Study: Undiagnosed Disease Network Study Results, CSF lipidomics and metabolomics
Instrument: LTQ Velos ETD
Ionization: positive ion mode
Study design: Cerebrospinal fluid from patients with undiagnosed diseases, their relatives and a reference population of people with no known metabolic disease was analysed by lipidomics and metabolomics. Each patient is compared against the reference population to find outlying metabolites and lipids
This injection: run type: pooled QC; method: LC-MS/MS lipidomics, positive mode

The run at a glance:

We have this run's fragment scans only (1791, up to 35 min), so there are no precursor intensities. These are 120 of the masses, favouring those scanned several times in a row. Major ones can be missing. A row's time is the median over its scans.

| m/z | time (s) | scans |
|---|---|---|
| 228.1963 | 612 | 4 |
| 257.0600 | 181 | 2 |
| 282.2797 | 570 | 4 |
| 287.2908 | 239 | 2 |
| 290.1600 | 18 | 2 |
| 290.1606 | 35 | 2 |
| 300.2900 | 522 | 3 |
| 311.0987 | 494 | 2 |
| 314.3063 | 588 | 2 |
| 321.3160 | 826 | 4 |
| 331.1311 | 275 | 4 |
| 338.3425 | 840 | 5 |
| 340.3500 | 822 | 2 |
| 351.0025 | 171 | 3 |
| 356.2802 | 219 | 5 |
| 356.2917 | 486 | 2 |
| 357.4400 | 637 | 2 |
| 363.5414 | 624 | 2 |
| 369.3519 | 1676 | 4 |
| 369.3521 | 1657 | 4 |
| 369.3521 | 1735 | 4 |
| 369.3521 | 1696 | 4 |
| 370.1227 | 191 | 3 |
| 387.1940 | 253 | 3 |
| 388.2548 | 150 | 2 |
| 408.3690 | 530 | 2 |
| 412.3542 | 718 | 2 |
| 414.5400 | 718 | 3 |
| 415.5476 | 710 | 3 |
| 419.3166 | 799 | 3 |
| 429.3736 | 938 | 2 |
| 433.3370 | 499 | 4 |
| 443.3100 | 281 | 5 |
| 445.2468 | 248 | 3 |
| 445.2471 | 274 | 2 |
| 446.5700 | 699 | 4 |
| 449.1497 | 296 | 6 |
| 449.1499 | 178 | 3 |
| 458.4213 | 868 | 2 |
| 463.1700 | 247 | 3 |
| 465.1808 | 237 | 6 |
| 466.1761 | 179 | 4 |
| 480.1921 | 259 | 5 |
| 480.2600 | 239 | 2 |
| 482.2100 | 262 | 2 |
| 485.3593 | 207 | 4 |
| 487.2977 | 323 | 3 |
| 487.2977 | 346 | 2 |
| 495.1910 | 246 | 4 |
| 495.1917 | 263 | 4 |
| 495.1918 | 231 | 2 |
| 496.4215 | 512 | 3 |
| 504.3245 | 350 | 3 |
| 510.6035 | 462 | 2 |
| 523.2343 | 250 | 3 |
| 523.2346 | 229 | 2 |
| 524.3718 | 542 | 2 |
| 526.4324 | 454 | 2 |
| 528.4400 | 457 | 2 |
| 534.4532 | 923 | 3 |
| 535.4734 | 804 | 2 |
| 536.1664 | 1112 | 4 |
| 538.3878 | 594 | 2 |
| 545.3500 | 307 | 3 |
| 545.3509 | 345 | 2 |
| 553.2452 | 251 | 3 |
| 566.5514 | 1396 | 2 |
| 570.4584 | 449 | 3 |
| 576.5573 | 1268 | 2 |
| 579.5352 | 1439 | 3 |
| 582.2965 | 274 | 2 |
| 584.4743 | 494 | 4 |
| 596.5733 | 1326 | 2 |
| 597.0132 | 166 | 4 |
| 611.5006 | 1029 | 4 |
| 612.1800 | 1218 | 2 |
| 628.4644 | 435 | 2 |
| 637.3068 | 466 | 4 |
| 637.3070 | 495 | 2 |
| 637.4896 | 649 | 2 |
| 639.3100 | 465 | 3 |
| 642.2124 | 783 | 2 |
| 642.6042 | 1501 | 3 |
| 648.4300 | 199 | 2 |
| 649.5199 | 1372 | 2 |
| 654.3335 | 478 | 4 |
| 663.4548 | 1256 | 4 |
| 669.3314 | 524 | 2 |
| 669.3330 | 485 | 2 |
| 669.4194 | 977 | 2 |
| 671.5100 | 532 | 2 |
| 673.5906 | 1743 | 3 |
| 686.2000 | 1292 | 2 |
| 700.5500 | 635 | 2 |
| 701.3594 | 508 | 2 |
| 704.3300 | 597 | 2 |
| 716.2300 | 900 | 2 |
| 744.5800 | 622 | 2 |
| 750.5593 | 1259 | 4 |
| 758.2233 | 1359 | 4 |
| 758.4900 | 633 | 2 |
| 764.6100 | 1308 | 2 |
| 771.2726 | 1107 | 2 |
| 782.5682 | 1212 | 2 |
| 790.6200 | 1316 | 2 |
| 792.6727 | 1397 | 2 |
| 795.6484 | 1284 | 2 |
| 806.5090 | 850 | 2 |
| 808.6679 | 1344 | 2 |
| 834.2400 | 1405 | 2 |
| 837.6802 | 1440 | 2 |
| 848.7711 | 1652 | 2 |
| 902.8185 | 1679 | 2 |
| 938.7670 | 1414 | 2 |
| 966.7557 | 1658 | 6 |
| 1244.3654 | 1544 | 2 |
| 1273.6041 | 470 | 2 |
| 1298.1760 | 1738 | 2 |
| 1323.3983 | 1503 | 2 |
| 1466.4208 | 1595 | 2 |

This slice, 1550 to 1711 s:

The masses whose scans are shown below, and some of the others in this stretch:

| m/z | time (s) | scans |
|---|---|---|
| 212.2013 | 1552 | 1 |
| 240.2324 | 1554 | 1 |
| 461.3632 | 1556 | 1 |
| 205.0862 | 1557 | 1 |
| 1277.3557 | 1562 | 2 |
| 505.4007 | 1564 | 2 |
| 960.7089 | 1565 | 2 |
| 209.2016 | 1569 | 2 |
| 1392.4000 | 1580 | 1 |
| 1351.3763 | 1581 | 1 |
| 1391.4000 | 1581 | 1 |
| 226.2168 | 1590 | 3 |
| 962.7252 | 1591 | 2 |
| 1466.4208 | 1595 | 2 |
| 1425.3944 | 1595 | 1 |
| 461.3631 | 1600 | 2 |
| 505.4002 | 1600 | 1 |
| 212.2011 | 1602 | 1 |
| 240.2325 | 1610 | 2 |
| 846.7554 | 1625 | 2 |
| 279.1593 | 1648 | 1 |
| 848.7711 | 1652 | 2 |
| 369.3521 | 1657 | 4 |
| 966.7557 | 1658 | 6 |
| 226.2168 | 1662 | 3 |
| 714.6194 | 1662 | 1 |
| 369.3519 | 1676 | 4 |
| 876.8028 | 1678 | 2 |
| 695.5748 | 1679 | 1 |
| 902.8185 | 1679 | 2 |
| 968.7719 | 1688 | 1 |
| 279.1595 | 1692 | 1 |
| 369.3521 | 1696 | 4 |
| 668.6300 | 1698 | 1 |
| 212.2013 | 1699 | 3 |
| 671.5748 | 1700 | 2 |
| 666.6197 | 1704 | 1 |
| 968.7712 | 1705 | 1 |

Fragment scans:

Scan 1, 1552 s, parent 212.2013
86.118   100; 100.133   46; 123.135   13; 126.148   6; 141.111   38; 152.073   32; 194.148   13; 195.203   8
Best ion formula, uncertain: C13H26NO+. This scan alone may not settle the call.

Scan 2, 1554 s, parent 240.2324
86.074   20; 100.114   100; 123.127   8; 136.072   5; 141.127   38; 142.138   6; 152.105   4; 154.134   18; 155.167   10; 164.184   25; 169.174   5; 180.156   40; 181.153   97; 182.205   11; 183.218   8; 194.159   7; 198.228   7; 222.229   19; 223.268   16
Best ion formula, uncertain: C15H30NO+.

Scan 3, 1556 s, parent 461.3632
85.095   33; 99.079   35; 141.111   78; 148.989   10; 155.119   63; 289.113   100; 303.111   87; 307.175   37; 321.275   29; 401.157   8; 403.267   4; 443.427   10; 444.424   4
The ion is C29H49O4+. This scan alone may not settle the call. Some main peaks are unassigned, so the spectrum may be mixed.

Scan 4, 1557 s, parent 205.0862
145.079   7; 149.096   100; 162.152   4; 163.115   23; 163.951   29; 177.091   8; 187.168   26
Best ion formula, uncertain: C12H13O3+.
Peaks:
149.096 C10H13O+
177.091 C11H13O2+
Chance of each structure for C12H12O3 [M+H]+:
4-ethyl-7-methoxycoumarin, CCc1cc(=O)oc2cc(OC)ccc12, p=0.27
6-hydroxy-5,7,8-trimethylchromen-2-one, Cc1c(O)c(C)c2ccc(=O)oc2c1C, p=0.04
other, p=0.69

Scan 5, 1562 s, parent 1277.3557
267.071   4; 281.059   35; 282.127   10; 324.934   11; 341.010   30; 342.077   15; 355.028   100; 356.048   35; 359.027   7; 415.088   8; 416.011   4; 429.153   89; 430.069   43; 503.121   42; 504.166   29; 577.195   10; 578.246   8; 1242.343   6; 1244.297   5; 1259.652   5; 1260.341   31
Reads as siloxane background ion. This scan alone may not settle the call.

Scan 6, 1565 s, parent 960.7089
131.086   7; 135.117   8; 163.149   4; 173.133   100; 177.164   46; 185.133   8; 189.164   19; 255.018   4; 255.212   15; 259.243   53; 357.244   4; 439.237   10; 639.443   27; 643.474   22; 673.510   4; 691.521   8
Best ion formula, uncertain: C63H94NO6+.
Peaks:
131.086 C10H11+
135.117 C10H15+
163.149 C12H19+
173.133 C13H17+
177.164 C13H21+
185.133 C14H17+
189.164 C14H21+
255.212 C19H27+
259.243 C19H31+
357.244 C23H33O3+
639.443 C43H59O4+
643.474 C43H63O4+

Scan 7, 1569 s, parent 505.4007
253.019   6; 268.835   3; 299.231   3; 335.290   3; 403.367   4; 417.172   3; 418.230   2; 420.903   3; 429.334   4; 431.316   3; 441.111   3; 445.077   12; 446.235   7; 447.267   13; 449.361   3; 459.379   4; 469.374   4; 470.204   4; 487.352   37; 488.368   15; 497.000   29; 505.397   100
Best ion formula, uncertain: C30H53N2O4+. This scan alone may not settle the call.

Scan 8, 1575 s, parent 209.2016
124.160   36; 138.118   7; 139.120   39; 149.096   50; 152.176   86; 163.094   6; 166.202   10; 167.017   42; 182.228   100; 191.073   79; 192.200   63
The ion is C13H25N2+. This scan alone may not settle the call.

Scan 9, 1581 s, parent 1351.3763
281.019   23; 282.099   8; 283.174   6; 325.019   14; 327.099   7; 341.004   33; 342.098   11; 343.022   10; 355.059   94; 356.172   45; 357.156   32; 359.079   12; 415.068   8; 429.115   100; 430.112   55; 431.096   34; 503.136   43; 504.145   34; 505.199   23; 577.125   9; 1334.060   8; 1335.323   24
Reads as siloxane background ion. This scan alone may not settle the call.

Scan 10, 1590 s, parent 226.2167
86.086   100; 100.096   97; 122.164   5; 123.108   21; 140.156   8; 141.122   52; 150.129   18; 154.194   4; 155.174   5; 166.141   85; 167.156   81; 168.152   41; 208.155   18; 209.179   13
Best ion formula, uncertain: C14H28NO+. This scan alone may not settle the call.

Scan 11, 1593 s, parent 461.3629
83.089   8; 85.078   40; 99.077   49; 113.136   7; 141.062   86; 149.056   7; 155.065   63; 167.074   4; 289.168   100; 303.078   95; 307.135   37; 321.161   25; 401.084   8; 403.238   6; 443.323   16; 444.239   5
Best ion formula, uncertain: C29H49O4+. This scan alone may not settle the call. Some main peaks are unassigned, so the spectrum may be mixed.

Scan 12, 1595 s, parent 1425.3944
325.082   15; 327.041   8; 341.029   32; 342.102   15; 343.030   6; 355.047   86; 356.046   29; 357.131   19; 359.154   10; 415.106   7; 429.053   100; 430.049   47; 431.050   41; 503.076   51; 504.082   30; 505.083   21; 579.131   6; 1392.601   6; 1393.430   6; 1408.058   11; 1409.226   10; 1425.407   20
Reads as siloxane background ion. This scan alone may not settle the call.

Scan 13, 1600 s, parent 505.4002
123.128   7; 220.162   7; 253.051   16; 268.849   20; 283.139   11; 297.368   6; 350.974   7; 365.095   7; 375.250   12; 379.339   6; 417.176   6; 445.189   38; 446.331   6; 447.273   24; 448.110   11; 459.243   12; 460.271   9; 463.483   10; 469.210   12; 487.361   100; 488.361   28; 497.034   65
Best ion formula, uncertain: C30H53N2O4+. This scan alone may not settle the call.

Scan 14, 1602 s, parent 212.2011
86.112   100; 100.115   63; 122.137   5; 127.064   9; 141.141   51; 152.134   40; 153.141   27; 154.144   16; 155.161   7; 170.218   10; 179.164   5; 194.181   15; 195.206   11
Best ion formula, uncertain: C13H26NO+. This scan alone may not settle the call.

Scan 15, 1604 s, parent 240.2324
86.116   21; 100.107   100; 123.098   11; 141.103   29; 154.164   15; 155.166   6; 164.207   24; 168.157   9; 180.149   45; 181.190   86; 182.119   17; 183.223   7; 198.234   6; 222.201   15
Best ion formula, uncertain: C15H30NO+. This scan alone may not settle the call.

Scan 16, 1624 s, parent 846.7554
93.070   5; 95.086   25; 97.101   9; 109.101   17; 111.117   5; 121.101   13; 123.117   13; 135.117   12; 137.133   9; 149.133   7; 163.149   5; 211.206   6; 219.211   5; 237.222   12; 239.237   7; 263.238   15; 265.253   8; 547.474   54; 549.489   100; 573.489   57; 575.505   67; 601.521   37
Level 3: TG 50:3 | C53H96O6 | [M+NH4]+.
Peaks:
93.070 C7H9+
95.086 C7H11+
97.101 C7H13+
109.101 C8H13+
111.117 C8H15+
121.101 C9H13+
123.117 C9H15+
135.117 C10H15+
137.133 C10H17+
149.133 C11H17+
163.149 C12H19+
211.206 C14H27O+
219.211 C16H27+
237.222 C16H29O+
239.237 C16H31O+
263.238 C18H31O+
265.253 C18H33O+
547.474 C35H63O4+
549.489 C35H65O4+
573.489 C37H65O4+
575.505 C37H67O4+
601.521 C39H69O4+

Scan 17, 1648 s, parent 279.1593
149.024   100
Likely formula C16H22O4 ([M+H]+, ion C16H23O4+). Likely class: Benzene and substituted derivatives.
Peaks:
149.024 C8H5O3+
Chance of each structure for C16H22O4 [M+H]+:
Diisobutyl phthalate, CC(C)COC(=O)c1ccccc1C(=O)OCC(C)C, p=0.21
Octyl hydrogen phthalate, CCCCCCCCOC(=O)c1ccccc1C(=O)O, p=0.06
Dibutyl phthalate, CCCCOC(=O)c1ccccc1C(=O)OCCCC, p=0.06
other, p=0.67

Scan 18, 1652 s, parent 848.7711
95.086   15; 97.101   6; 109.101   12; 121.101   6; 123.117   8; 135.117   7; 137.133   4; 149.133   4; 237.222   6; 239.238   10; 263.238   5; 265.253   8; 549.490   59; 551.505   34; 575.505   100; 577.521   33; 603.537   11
Level 3: TG 50:2 | C53H98O6 | [M+NH4]+. Only the total of carbons and double bonds is known.
Peaks:
95.086 C7H11+
97.101 C7H13+
109.101 C8H13+
121.101 C9H13+
123.117 C9H15+
135.117 C10H15+
137.133 C10H17+
149.133 C11H17+
237.222 C16H29O+
239.238 C16H31O+
263.238 C18H31O+
265.253 C18H33O+
549.490 C35H65O4+
551.505 C35H67O4+
575.505 C37H67O4+
577.521 C37H69O4+
603.537 C39H71O4+

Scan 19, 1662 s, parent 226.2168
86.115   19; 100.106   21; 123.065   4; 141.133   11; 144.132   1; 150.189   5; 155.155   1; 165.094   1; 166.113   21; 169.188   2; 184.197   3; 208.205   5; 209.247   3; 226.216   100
Best ion formula, uncertain: C14H28NO+. This scan alone may not settle the call.

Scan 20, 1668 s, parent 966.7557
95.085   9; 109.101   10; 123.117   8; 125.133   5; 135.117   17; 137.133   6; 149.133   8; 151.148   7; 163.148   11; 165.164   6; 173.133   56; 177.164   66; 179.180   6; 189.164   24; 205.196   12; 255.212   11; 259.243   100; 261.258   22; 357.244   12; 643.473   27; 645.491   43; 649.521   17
Likely formula C63H96O6 ([M+NH4]+, ion C63H100NO6+).
Peaks:
95.085 C7H11+
109.101 C8H13+
123.117 C9H15+
125.133 C9H17+
135.117 C10H15+
137.133 C10H17+
149.133 C11H17+
151.148 C11H19+
163.148 C12H19+
165.164 C12H21+
173.133 C13H17+
177.164 C13H21+
179.180 C13H23+
189.164 C14H21+
205.196 C15H25+
255.212 C19H27+
259.243 C19H31+
261.258 C19H33+
357.244 C23H33O3+
643.473 C43H63O4+
645.491 C43H65O4+
649.521 C43H69O4+

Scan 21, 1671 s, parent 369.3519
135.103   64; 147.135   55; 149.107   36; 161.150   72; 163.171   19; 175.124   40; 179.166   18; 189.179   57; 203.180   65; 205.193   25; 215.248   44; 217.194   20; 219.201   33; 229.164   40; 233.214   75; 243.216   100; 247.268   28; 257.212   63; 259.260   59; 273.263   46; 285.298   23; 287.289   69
Best ion formula, uncertain: C27H45+. This scan alone may not settle the call. Some main peaks are unassigned, so the spectrum may be mixed.

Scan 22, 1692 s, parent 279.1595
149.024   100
Likely formula C16H22O4 ([M+H]+, ion C16H23O4+).
Peaks:
149.024 C8H5O3+
Chance of each structure for C16H22O4 [M+H]+:
Diisobutyl phthalate, CC(C)COC(=O)c1ccccc1C(=O)OCC(C)C, p=0.21
Octyl hydrogen phthalate, CCCCCCCCOC(=O)c1ccccc1C(=O)O, p=0.06
Dibutyl phthalate, CCCCOC(=O)c1ccccc1C(=O)OCCCC, p=0.06
other, p=0.67

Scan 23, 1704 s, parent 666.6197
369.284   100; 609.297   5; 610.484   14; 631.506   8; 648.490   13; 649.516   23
The ion is C45H80NO2+. This scan alone may not settle the call. Some main peaks are unassigned, so the spectrum may be mixed.

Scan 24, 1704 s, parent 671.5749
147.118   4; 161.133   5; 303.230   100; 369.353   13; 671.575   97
A weak lead: CE 18:2, C45H76O2, [M+Na]+.
Peaks:
147.118 C11H15+
161.133 C12H17+
671.575 C45H76NaO2+ precursor

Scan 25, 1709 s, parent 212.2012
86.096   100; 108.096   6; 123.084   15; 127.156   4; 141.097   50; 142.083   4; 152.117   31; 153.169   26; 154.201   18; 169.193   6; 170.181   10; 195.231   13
Best ion formula, uncertain: C13H26NO+.

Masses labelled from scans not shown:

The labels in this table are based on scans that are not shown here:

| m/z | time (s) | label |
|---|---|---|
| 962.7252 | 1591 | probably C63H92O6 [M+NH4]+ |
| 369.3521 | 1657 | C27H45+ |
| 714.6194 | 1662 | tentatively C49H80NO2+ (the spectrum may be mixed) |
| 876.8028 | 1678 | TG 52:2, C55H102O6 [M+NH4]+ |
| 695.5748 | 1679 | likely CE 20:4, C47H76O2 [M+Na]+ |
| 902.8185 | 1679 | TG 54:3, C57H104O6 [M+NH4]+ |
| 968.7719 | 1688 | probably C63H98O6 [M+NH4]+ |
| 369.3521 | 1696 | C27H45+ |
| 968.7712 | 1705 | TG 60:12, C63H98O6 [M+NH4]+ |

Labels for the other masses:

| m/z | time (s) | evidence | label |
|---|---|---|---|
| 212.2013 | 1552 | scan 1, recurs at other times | tentatively C13H26NO+ (perhaps background, or a peak's tail) |
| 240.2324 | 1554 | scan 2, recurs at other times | tentatively C15H30NO+ (perhaps background, or a peak's tail) |
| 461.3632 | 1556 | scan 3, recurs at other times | probably C29H49O4+ (the spectrum may be mixed) (perhaps background, or a peak's tail) |
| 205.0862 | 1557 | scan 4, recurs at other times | tentatively C12H13O3+ (perhaps background, or a peak's tail) |
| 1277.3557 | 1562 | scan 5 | probably a siloxane background ion |
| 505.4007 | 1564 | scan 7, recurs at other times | tentatively C30H53N2O4+ (perhaps background, or a peak's tail) |
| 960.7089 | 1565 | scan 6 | tentatively C63H94NO6+ |
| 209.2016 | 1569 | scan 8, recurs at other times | probably C13H25N2+ (perhaps background, or a peak's tail) |
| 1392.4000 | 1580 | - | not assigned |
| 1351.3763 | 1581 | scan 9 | probably a siloxane background ion |
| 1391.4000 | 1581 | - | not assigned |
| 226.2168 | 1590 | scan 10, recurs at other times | tentatively C14H28NO+ (perhaps background, or a peak's tail) |
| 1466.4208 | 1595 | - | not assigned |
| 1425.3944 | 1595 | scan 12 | probably a siloxane background ion |
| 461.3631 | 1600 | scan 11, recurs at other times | tentatively C29H49O4+ (the spectrum may be mixed) (perhaps background, or a peak's tail) |
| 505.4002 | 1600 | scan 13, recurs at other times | tentatively C30H53N2O4+ (perhaps background, or a peak's tail) |
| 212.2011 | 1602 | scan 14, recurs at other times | tentatively C13H26NO+ (perhaps background, or a peak's tail) |
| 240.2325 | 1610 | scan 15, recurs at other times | tentatively C15H30NO+ (perhaps background, or a peak's tail) |
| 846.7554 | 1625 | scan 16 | TG 50:3, C53H96O6 [M+NH4]+ |
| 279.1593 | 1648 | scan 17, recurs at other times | probably C16H22O4 [M+H]+ (perhaps background, or a peak's tail) |
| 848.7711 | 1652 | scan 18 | TG 50:2, C53H98O6 [M+NH4]+ |
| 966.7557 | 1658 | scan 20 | probably C63H96O6 [M+NH4]+ |
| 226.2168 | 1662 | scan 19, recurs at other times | tentatively C14H28NO+ (perhaps background, or a peak's tail) |
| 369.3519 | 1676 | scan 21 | tentatively C27H45+ (the spectrum may be mixed) |
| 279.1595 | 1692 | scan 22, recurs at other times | probably C16H22O4 [M+H]+ (perhaps background, or a peak's tail) |
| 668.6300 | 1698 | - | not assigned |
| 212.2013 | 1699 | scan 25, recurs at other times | tentatively C13H26NO+ (perhaps background, or a peak's tail) |
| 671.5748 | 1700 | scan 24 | tentatively CE 18:2, C45H76O2 [M+Na]+ |
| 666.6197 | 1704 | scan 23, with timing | probably [M+NH4]+ of the molecule that gives 671.5748 (tentatively CE 18:2) |

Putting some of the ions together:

- At 1700 s, 2 masses probably come from one molecule, tentatively CE 18:2 (C45H76O2): 671.5748 [M+Na]+ and 666.6197 [M+NH4]+.